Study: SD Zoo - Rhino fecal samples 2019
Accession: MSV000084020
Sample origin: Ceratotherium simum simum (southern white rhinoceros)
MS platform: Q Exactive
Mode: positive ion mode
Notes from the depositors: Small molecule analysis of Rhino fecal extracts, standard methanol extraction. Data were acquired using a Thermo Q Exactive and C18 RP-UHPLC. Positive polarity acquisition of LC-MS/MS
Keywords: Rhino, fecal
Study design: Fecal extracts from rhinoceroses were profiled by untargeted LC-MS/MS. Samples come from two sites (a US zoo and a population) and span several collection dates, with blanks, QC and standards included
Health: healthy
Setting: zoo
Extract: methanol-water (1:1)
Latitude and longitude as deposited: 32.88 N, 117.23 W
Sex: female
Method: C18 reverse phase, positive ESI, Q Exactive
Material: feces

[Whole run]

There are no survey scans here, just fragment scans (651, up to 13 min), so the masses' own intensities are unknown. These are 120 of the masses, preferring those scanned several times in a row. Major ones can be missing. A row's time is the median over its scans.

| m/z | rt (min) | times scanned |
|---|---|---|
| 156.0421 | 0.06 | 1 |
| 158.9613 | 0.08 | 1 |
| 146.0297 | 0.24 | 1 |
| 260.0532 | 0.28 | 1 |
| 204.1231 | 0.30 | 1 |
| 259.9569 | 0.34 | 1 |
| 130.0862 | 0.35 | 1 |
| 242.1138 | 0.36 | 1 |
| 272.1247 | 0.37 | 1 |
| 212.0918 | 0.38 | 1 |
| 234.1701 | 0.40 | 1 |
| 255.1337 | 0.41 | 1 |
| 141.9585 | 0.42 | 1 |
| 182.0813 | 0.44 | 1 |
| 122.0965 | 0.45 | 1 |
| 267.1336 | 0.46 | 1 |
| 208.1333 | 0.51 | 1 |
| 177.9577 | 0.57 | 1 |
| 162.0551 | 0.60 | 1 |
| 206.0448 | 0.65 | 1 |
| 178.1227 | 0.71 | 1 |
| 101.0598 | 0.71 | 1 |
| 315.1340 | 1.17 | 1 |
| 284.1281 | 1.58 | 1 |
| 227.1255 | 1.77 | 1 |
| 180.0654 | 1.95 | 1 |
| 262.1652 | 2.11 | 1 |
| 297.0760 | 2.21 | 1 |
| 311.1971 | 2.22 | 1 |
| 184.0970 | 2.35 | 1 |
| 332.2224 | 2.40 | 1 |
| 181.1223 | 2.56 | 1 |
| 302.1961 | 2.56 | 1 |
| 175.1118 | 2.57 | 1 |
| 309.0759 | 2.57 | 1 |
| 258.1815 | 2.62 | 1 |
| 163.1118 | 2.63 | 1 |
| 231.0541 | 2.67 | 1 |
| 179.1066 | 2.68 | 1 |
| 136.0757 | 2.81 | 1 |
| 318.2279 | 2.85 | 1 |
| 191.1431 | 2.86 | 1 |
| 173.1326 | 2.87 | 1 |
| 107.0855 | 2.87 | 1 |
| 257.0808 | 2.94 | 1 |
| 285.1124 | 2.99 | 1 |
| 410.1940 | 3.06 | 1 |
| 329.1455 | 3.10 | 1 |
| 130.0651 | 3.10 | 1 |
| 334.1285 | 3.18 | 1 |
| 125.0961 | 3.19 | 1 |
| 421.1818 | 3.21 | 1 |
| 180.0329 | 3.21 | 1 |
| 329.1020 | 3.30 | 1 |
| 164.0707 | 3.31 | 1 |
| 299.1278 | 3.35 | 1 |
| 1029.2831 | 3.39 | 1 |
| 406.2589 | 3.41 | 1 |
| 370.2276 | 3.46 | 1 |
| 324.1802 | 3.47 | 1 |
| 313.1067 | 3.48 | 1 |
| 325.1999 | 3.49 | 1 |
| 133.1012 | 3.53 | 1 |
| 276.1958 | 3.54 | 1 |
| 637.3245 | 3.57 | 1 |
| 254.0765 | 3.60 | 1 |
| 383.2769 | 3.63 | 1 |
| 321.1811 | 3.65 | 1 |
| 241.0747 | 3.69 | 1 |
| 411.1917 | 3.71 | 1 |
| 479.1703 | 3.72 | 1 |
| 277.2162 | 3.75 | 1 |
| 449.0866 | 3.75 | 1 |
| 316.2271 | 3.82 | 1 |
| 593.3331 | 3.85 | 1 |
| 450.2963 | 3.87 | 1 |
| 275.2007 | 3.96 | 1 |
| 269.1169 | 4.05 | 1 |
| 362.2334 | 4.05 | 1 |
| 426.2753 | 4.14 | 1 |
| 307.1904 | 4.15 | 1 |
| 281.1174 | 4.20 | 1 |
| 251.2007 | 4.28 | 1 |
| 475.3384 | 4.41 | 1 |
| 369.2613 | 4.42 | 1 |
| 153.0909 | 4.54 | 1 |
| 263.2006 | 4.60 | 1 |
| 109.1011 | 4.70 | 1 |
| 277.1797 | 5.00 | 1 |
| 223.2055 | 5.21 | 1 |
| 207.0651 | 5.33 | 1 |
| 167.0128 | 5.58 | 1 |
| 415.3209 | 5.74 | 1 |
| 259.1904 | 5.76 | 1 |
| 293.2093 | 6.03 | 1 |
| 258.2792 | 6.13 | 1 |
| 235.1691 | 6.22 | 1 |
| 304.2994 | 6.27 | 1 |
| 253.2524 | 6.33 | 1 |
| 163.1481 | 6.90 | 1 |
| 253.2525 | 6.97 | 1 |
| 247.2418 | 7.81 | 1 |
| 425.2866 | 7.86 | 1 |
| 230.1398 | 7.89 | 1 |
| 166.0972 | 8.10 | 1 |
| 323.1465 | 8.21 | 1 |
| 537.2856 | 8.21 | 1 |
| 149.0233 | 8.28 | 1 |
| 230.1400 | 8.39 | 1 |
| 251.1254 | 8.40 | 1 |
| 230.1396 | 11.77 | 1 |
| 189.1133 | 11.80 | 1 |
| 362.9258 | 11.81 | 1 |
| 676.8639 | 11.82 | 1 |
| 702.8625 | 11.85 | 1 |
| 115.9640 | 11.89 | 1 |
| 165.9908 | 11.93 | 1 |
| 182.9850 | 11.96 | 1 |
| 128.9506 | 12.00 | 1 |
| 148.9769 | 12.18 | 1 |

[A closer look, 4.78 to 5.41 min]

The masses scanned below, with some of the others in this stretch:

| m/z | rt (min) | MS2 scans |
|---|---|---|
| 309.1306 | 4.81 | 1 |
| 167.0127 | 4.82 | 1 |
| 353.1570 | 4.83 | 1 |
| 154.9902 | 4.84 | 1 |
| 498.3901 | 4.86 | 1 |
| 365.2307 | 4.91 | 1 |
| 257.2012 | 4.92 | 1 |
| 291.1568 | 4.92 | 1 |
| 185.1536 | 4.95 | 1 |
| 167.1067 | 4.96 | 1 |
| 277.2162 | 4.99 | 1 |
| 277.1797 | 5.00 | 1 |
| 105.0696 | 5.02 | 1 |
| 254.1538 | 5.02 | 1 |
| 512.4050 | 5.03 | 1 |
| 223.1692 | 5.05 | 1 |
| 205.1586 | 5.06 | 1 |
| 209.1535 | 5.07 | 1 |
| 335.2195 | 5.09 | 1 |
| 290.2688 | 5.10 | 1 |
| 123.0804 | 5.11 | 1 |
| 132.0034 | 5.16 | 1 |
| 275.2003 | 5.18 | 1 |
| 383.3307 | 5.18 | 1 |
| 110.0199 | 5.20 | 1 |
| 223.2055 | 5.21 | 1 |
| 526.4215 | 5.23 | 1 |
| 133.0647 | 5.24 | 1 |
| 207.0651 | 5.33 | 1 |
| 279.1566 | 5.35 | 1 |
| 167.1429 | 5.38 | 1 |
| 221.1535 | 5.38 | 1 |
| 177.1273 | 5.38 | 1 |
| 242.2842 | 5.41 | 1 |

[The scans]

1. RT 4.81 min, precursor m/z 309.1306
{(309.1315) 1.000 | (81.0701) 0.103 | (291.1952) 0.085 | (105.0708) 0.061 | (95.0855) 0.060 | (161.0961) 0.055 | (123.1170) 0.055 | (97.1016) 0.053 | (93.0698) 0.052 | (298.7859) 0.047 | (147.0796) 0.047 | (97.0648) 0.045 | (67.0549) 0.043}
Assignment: Ion formula probably C14H22NaO6+. A better scan would help confirm this. Estimated probability 0.80.
Peaks:
67.0549 C5H7+
81.0701 C6H9+
93.0698 C7H9+
95.0855 C7H11+
97.0648 C6H9O+
97.1016 C7H13+
105.0708 C8H9+
123.1170 C9H15+
147.0796 C10H11O+
161.0961 C11H13O+
309.1315 C14H22NaO6+ (precursor)

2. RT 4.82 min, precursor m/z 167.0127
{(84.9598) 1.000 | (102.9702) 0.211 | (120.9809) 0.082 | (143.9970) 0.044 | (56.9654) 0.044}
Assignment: Probably not a sample metabolite as such: calcium adduct ion, CaC5H7N2O2+. Estimated probability 0.89.

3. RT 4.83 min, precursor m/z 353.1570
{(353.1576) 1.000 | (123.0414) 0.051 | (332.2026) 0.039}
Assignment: Ion formula probably C16H26NaO7+. A better scan would help confirm this. Estimated probability 0.89.
Peaks:
123.0414 C5H8NaO2+
353.1576 C16H26NaO7+ (precursor)

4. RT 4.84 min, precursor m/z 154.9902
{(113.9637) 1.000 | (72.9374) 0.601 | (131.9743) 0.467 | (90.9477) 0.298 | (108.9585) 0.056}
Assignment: Likely inorganic or metal-containing ion. Estimated probability 0.80.

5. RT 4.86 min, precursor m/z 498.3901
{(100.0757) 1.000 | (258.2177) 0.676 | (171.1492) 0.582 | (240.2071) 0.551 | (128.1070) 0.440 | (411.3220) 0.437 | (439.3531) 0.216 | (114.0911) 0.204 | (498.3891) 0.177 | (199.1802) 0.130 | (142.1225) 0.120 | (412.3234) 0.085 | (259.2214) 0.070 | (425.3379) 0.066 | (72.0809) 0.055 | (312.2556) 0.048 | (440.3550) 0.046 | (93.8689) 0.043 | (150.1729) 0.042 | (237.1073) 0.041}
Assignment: Ion formula probably C27H52N3O5+. Estimated probability 0.82.
Peaks:
72.0809 C4H10N+
100.0757 C5H10NO+
114.0911 C6H12NO+
128.1070 C7H14NO+
142.1225 C8H16NO+
171.1492 C9H19N2O+
199.1802 C11H23N2O+
240.2071 C13H26N3O+
258.2177 C13H28N3O2+
411.3220 C23H43N2O4+ (C4H9NO lost)
425.3379 C24H45N2O4+ (C3H7NO lost)
439.3531 C25H47N2O4+ (C2H5NO lost)
498.3891 C27H52N3O5+ (precursor)

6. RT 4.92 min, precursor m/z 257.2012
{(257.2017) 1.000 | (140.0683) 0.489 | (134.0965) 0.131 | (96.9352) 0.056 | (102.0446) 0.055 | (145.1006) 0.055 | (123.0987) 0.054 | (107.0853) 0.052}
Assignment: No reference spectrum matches. Formula: undetermined. Fragments with one fitting formula: 134.0965 C9H12N+, 107.0853 C8H11+.

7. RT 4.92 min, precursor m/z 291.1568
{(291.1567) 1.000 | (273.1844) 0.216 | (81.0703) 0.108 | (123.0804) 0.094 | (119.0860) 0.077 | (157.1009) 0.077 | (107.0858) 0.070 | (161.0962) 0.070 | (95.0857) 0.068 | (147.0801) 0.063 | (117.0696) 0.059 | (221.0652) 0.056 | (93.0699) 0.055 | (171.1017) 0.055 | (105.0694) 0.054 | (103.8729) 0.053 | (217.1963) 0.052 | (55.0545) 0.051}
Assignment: Ion formula probably C15H24NaO4+. Another ion of the same compound would help confirm this. Estimated probability 0.87.
Peaks:
55.0545 C4H7+
81.0703 C6H9+
93.0699 C7H9+
95.0857 C7H11+
105.0694 C8H9+
107.0858 C8H11+
117.0696 C9H9+
119.0860 C9H11+
123.0804 C8H11O+
147.0801 C10H11O+
157.1009 C12H13+
161.0962 C11H13O+
171.1017 C9H15O3+
291.1567 C15H24NaO4+ (precursor)

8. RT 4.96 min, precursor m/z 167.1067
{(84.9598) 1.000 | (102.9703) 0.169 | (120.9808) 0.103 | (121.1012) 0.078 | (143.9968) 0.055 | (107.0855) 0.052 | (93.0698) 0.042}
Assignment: Ion formula probably C10H15O2+. Some main peaks are unassigned, so the spectrum may be mixed.

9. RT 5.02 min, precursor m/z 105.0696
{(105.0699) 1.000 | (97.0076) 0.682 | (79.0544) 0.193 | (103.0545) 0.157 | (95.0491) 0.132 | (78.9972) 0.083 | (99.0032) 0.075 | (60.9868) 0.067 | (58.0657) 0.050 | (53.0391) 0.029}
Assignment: Ion formula C8H9+; adduct and structure open.

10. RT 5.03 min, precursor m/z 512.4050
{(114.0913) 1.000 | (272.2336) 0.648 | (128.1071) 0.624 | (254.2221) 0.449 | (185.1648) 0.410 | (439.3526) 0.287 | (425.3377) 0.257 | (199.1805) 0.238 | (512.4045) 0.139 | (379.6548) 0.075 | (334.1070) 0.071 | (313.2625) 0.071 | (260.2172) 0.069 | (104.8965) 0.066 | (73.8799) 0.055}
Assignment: Likely formula C28H53N3O5 ([M+H]+, ion C28H54N3O5+). Estimated probability 0.81.
Peaks:
114.0913 C6H12NO+
128.1071 C7H14NO+
185.1648 C10H21N2O+
199.1805 C11H23N2O+
254.2221 C14H28N3O+
272.2336 C14H30N3O2+
425.3377 C24H45N2O4+ (C4H9NO lost)
439.3526 C25H47N2O4+ (C3H7NO lost)
512.4045 C28H54N3O5+ (precursor)

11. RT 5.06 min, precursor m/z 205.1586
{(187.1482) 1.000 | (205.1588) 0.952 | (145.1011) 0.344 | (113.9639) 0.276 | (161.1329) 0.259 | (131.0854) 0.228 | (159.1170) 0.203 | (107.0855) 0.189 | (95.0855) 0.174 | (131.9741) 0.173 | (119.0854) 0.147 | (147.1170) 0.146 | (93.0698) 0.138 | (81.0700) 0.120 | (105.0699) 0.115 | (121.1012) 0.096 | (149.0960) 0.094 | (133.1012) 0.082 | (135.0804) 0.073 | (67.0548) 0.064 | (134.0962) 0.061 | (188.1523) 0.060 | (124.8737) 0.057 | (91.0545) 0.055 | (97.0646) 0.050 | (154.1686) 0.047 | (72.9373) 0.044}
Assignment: Ion formula C14H21O+; adduct and structure open. Estimated probability 1.00.
Peaks:
67.0548 C5H7+
81.0700 C6H9+
91.0545 C7H7+
93.0698 C7H9+
95.0855 C7H11+
97.0646 C6H9O+
105.0699 C8H9+
107.0855 C8H11+ (C6H10O lost)
119.0854 C9H11+ (C5H10O lost)
121.1012 C9H13+ (C5H8O lost)
131.0854 C10H11+ (C4H10O lost)
133.1012 C10H13+ (C4H8O lost)
135.0804 C9H11O+ (C5H10 lost)
145.1011 C11H13+ (C3H8O lost)
147.1170 C11H15+ (C3H6O lost)
149.0960 C10H13O+ (C4H8 lost)
159.1170 C12H15+ (C2H6O lost)
161.1329 C12H17+ (C2H4O lost)
187.1482 C14H19+ (H2O lost)
205.1588 C14H21O+ (precursor)

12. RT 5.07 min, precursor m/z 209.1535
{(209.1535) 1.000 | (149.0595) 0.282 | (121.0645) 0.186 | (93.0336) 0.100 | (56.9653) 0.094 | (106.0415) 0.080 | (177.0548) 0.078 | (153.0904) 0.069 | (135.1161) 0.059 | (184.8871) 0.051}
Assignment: Ion formula C13H21O2+; adduct and structure open.

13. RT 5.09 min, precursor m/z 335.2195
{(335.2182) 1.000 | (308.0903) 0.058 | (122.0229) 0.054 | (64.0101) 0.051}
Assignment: Ion formula probably C18H32NaO4+. A better scan would help confirm this.

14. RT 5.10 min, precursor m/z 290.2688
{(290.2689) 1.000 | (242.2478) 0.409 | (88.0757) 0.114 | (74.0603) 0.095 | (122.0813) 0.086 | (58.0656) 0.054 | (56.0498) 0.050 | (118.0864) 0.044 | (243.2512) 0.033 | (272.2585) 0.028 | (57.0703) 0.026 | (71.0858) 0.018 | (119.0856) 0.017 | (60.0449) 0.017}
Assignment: Ion formula C16H36NO3+; adduct and structure open. Estimated probability 0.99. Likely class: Organonitrogen compounds.
Peaks:
56.0498 C3H6N+
57.0703 C4H9+
58.0656 C3H8N+
60.0449 C2H6NO+
71.0858 C5H11+
74.0603 C3H8NO+
88.0757 C4H10NO+
118.0864 C5H12NO2+
119.0856 C9H11+
122.0813 C4H12NO3+
242.2478 C15H32NO+ (CH4O2 lost)
272.2585 C16H34NO2+ (H2O lost)
290.2689 C16H36NO3+ (precursor)

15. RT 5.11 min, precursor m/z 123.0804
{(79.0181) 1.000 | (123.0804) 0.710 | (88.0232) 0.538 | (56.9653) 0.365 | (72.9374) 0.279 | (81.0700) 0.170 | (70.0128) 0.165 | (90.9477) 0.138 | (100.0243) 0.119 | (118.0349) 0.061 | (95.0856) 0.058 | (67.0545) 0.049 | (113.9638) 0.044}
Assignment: Likely formula C8H10O ([M+H]+, ion C8H11O+).

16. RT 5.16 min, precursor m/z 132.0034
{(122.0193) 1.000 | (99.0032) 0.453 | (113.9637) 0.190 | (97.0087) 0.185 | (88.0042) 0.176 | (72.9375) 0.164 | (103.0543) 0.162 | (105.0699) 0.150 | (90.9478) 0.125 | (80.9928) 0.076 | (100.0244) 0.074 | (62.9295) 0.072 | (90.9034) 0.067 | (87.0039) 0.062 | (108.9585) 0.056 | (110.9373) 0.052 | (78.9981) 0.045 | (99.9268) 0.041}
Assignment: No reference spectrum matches. Formula: undetermined.

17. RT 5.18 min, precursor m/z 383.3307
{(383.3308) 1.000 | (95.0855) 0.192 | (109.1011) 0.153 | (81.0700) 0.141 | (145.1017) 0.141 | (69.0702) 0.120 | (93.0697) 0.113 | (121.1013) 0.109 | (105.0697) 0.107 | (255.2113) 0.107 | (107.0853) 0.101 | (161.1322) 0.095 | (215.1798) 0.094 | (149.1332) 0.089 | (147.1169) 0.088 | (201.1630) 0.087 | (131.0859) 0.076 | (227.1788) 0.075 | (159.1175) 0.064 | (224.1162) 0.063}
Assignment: Ion formula C27H43O+; adduct and structure open. Estimated probability 0.99.
Peaks:
69.0702 C5H9+
81.0700 C6H9+
93.0697 C7H9+
95.0855 C7H11+
105.0697 C8H9+
107.0853 C8H11+
109.1011 C8H13+
121.1013 C9H13+
131.0859 C10H11+
145.1017 C11H13+
147.1169 C11H15+
149.1332 C11H17+
159.1175 C12H15+
161.1322 C12H17+
201.1630 C15H21+
215.1798 C16H23+
227.1788 C17H23+
255.2113 C19H27+
383.3308 C27H43O+ (precursor)

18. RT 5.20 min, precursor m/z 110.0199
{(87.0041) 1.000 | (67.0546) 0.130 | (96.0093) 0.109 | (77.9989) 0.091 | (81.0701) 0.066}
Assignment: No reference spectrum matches. Formula: undetermined.

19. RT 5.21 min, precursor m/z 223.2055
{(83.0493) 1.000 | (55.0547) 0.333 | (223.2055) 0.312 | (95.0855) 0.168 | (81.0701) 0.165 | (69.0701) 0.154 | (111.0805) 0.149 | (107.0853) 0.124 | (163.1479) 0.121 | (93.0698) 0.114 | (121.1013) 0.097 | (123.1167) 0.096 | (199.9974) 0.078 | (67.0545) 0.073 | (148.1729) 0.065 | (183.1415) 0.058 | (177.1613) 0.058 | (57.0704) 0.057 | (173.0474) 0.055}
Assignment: Ion formula C15H27O+; adduct and structure open. Estimated probability 1.00.
Peaks:
55.0547 C4H7+
57.0704 C4H9+
67.0545 C5H7+
69.0701 C5H9+
81.0701 C6H9+
83.0493 C5H7O+
93.0698 C7H9+
95.0855 C7H11+
107.0853 C8H11+
111.0805 C7H11O+
121.1013 C9H13+
123.1167 C9H15+
163.1479 C12H19+ (C3H8O lost)
223.2055 C15H27O+ (precursor)

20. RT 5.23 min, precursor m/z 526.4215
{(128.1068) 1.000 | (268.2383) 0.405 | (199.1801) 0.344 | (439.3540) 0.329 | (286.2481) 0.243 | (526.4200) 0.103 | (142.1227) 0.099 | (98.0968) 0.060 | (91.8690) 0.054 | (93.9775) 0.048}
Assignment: Likely formula C29H55N3O5 ([M+H]+, ion C29H56N3O5+). Estimated probability 0.86.
Peaks:
98.0968 C6H12N+
128.1068 C7H14NO+
142.1227 C8H16NO+
199.1801 C11H23N2O+
268.2383 C15H30N3O+
286.2481 C15H32N3O2+
439.3540 C25H47N2O4+ (C4H9NO lost)
526.4200 C29H56N3O5+ (precursor)

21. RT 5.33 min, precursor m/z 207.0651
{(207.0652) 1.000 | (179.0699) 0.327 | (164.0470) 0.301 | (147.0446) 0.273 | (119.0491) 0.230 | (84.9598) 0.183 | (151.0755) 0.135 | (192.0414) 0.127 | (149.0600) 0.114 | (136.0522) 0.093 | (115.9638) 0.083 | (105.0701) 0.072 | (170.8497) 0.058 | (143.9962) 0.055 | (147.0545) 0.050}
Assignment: Ion formula C11H11O4+; adduct and structure open. Estimated probability 1.00.
Peaks:
105.0701 C8H9+
119.0491 C8H7O+ (C3H4O3 lost)
136.0522 C8H8O2+•
147.0446 C9H7O2+ (C2H4O2 lost)
149.0600 C9H9O2+ (C2H2O2 lost)
151.0755 C9H11O2+ (C2O2 lost)
164.0470 C9H8O3+•
179.0699 C10H11O3+ (CO lost)
192.0414 C10H8O4+•
207.0652 C11H11O4+ (precursor)

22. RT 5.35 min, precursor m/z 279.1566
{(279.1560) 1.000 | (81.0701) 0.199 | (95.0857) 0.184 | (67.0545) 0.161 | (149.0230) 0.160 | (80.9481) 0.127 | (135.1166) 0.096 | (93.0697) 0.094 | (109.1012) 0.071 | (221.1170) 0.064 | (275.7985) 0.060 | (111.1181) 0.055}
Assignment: Ion formula probably C14H24NaO4+. The call may need more than this one scan. Estimated probability 0.63.
Peaks:
67.0545 C5H7+
81.0701 C6H9+
93.0697 C7H9+
95.0857 C7H11+
109.1012 C8H13+
135.1166 C10H15+
279.1560 C14H24NaO4+ (precursor)

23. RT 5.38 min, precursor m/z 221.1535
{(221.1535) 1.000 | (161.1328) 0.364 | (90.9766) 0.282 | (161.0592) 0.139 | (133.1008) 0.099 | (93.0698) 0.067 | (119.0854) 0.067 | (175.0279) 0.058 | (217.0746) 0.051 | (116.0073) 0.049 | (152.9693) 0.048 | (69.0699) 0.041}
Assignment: Ion formula C14H21O2+; adduct and structure open. Estimated probability 0.99.
Peaks:
69.0699 C5H9+
93.0698 C7H9+
119.0854 C9H11+
133.1008 C10H13+ (C4H8O2 lost)
161.1328 C12H17+ (C2H4O2 lost)
221.1535 C14H21O2+ (precursor)

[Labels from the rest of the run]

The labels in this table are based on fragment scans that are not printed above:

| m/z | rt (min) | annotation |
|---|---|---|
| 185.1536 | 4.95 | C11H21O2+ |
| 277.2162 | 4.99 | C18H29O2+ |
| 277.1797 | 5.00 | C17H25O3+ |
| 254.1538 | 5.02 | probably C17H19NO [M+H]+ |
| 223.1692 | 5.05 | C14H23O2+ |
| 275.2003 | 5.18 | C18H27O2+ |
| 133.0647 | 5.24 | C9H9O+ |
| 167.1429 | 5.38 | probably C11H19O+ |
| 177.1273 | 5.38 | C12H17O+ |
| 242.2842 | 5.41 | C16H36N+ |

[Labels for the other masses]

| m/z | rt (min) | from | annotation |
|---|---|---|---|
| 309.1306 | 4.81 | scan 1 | tentatively C14H22NaO6+ |
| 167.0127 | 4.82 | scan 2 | probably a calcium adduct ion |
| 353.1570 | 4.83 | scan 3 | tentatively C16H26NaO7+ |
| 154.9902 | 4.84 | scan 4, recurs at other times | probably an inorganic or metal-containing ion (perhaps background, or a peak's tail) |
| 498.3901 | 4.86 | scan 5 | tentatively C27H52N3O5+ |
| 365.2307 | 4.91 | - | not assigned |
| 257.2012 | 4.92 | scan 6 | not assigned |
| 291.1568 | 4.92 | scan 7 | tentatively C15H24NaO4+ |
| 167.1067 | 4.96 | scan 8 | tentatively C10H15O2+ (the spectrum may be mixed) |
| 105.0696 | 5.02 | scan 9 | probably C8H9+ |
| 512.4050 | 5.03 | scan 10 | probably C28H53N3O5 [M+H]+ |
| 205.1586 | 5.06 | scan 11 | C14H21O+ |
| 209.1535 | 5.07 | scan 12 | probably C13H21O2+ |
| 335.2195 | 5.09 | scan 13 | tentatively C18H32NaO4+ |
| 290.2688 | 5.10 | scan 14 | C16H36NO3+ |
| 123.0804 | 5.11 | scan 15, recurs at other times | probably C8H10O [M+H]+ (perhaps background, or a peak's tail) |
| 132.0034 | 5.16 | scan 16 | not assigned |
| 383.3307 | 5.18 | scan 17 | C27H43O+ |
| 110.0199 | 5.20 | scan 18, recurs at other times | not assigned (perhaps background, or a peak's tail) |
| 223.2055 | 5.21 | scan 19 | C15H27O+ |
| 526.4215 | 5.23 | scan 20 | probably C29H55N3O5 [M+H]+ |
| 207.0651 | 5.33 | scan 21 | C11H11O4+ |
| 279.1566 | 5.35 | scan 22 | tentatively C14H24NaO4+ |
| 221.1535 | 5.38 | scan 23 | C14H21O2+ |